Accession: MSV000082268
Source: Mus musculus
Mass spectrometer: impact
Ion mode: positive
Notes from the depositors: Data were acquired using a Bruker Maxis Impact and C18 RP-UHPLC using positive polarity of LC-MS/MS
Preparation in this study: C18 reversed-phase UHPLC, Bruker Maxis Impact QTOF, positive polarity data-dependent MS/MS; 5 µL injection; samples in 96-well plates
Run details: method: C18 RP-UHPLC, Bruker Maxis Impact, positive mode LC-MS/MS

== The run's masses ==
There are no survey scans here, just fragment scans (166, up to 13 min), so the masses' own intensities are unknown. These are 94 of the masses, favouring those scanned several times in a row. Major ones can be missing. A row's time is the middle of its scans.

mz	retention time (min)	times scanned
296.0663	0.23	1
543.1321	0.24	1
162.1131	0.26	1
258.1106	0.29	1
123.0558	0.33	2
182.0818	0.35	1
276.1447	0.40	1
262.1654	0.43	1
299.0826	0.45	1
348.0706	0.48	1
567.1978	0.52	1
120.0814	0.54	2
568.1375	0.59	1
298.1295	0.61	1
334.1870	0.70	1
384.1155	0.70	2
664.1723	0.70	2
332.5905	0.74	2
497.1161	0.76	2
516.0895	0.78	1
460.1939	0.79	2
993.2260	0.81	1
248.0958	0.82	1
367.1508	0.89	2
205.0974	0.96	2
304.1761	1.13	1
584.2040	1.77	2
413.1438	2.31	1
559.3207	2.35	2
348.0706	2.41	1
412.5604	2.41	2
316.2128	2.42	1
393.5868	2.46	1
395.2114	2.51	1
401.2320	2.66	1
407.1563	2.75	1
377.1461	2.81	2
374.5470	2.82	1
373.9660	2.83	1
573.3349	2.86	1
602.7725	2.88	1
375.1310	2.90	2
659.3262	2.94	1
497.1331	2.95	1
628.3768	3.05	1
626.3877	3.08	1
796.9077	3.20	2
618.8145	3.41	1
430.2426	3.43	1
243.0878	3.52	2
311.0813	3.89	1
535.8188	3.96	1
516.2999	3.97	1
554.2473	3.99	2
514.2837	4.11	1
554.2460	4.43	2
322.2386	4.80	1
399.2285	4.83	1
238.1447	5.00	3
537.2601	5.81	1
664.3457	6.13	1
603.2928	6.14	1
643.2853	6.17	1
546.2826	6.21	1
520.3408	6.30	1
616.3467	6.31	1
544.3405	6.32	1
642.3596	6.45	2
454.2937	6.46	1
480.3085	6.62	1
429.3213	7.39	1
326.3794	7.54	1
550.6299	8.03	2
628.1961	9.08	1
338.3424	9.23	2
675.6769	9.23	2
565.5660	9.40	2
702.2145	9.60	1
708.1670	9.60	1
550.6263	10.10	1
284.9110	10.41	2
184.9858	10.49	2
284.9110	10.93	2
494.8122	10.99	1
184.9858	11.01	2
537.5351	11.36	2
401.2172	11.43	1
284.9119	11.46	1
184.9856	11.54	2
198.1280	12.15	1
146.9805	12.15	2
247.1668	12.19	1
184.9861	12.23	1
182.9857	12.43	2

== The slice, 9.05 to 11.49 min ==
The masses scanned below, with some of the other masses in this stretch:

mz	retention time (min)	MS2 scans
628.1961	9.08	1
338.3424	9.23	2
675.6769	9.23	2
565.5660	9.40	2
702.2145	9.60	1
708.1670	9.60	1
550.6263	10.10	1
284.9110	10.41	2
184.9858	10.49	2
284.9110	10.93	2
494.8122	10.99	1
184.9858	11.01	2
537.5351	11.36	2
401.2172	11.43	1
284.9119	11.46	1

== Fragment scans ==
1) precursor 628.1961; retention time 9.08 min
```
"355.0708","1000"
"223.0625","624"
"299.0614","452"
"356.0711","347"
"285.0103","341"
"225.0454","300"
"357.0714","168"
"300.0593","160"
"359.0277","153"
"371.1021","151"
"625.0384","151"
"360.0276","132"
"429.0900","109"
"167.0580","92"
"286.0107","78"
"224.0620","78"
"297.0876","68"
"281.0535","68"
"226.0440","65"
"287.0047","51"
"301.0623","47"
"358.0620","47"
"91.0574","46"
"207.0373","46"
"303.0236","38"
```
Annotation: Reads as siloxane background ion.

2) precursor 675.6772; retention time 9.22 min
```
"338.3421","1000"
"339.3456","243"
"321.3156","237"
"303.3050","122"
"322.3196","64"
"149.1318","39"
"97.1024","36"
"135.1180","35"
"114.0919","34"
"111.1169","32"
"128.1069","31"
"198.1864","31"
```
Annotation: The ion is C44H87N2O2+. Class: Fatty Acyls.
Peak assignments:
303.3050: C22H39+
321.3156: C22H41O+
338.3421: C22H44NO+

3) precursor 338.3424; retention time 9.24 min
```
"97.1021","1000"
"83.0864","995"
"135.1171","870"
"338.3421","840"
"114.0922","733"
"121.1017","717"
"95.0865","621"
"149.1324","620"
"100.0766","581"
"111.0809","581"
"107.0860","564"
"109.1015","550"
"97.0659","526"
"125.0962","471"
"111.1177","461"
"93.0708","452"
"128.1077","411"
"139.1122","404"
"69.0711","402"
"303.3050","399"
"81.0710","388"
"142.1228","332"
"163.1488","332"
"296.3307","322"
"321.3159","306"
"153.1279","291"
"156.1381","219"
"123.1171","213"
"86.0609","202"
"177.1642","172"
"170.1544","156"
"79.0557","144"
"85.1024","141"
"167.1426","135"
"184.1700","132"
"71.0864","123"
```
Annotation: The ion is C22H44NO+.
Peak assignments:
71.0864: C5H11+
81.0710: C6H9+
83.0864: C6H11+
85.1024: C6H13+
86.0609: C4H8NO+
93.0708: C7H9+
95.0865: C7H11+
97.0659: C6H9O+
97.1021: C7H13+
100.0766: C5H10NO+
107.0860: C8H11+
109.1015: C8H13+
111.0809: C7H11O+
111.1177: C8H15+
114.0922: C6H12NO+
121.1017: C9H13+
123.1171: C9H15+
125.0962: C8H13O+
128.1077: C7H14NO+
135.1171: C10H15+
139.1122: C9H15O+ loss of C13H29N
142.1228: C8H16NO+ loss of C14H28
149.1324: C11H17+
153.1279: C10H17O+ loss of C12H27N
156.1381: C9H18NO+ loss of C13H26
163.1488: C12H19+
167.1426: C11H19O+ loss of C11H25N
170.1544: C10H20NO+ loss of C12H24
177.1642: C13H21+
184.1700: C11H22NO+ loss of C11H22
303.3050: C22H39+ loss of H2O + NH3
321.3159: C22H41O+ loss of NH3
338.3421: C22H44NO+ (precursor)

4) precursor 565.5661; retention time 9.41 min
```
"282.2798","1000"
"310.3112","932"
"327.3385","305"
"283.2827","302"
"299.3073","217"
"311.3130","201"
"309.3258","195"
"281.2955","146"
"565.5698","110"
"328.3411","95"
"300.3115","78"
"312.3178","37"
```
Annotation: [M+H]+ of C36H72N2O2; probably N-[2-(hexadecanoylamino)ethyl]octadecanamide, CCCCCCCCCCCCCCCCCC(=O)NCCNC(=O)CCCCCCCCCCCCCCC or a near isomer. Class: Fatty Acyls.
Peak assignments:
281.2955: C18H37N2+
282.2798: C18H36NO+
299.3073: C18H39N2O+
310.3112: C20H40NO+
327.3385: C20H43N2O+
565.5698: C36H73N2O2+ (precursor)

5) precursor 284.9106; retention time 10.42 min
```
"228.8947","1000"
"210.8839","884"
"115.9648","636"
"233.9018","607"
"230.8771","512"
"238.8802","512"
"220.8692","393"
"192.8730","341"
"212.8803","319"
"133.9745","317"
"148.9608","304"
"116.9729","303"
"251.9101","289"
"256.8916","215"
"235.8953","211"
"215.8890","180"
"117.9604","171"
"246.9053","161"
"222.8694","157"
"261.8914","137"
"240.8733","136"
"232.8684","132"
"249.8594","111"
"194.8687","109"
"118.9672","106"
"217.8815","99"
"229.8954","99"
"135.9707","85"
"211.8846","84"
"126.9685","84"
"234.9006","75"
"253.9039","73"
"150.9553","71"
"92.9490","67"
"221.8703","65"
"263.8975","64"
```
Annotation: Reads as inorganic or metal-containing ion.

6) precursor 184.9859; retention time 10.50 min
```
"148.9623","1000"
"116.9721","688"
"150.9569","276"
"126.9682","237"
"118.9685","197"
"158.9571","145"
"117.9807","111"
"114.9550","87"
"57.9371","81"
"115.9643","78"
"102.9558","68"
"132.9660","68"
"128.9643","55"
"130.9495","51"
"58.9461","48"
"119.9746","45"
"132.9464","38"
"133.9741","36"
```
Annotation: Reads as inorganic or metal-containing ion.

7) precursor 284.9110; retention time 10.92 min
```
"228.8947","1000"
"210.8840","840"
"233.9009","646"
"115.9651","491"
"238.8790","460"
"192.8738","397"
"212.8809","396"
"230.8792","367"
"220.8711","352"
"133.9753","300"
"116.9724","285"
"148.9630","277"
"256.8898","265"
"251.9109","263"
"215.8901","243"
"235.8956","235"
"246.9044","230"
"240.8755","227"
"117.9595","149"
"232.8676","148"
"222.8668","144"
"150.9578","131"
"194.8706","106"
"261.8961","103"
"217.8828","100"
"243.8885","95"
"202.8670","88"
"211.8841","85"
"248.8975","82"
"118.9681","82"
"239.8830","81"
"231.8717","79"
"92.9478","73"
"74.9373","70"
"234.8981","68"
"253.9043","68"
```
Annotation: Reads as inorganic or metal-containing ion.

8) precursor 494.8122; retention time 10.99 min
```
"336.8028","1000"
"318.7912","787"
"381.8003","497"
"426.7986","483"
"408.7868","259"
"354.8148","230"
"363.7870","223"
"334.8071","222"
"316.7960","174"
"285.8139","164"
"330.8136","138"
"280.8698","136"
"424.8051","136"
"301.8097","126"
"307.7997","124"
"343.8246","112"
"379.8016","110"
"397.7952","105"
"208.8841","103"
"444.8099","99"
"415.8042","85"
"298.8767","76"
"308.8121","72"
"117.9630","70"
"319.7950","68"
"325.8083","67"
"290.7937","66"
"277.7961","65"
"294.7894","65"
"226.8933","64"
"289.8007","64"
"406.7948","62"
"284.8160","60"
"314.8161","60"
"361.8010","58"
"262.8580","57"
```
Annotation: Reads as inorganic or metal-containing ion.

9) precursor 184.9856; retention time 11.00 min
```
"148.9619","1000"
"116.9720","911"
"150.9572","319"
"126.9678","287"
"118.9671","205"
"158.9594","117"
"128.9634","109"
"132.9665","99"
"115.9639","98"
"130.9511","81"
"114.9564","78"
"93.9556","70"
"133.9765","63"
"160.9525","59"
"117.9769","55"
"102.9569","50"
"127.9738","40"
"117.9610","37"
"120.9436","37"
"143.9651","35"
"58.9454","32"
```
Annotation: Reads as inorganic or metal-containing ion.

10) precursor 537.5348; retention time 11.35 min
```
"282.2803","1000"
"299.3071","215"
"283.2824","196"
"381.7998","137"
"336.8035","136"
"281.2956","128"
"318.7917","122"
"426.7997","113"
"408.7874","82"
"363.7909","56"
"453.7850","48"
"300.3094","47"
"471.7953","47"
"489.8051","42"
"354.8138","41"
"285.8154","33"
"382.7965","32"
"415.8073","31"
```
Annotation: [M+H]+ of C34H68N2O2; a weak lead is N-[2-(hexadecanoylamino)ethyl]hexadecanamide, CCCCCCCCCCCCCCCC(=O)NCCNC(=O)CCCCCCCCCCCCCCC or something close to it. Class: Fatty Acyls.
Peak assignments:
281.2956: C18H37N2+
282.2803: C18H36NO+
299.3071: C18H39N2O+

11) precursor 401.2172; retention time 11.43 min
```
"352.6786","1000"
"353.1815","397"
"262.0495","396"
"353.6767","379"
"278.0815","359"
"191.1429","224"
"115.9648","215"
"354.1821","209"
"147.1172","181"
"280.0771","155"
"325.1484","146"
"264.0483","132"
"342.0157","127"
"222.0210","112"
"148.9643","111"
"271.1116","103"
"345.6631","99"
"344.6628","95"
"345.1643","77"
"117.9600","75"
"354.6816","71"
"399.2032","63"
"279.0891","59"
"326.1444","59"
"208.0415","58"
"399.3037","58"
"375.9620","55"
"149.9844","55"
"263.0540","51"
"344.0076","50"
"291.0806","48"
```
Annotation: Reads as metal adduct ion.

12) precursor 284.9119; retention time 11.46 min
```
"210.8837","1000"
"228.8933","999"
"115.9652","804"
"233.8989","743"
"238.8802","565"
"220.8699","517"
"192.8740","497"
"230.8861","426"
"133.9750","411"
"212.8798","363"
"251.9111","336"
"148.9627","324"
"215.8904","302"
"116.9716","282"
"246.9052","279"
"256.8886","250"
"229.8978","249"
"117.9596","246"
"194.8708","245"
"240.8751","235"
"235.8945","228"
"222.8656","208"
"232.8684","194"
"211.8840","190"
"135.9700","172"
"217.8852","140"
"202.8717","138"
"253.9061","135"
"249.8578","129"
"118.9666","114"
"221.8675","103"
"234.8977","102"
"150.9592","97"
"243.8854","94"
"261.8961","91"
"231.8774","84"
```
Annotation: Reads as inorganic or metal-containing ion.

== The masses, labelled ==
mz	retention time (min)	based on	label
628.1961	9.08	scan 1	probably a siloxane background ion
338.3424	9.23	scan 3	C22H44NO+
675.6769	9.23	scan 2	C44H87N2O2+
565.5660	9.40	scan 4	likely N-[2-(hexadecanoylamino)ethyl]octadecanamide or an isomer, C36H72N2O2 [M+H]+, usually a lab contaminant
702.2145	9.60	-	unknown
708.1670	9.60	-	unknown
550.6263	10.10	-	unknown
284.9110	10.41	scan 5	probably an inorganic or metal-containing ion
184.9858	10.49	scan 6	probably an inorganic or metal-containing ion
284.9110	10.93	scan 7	probably an inorganic or metal-containing ion
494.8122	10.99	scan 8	probably an inorganic or metal-containing ion
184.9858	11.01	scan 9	probably an inorganic or metal-containing ion
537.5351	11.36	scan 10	tentatively N-[2-(hexadecanoylamino)ethyl]hexadecanamide or an isomer, C34H68N2O2 [M+H]+, usually a lab contaminant
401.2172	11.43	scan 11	probably a metal adduct ion
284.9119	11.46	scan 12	probably an inorganic or metal-containing ion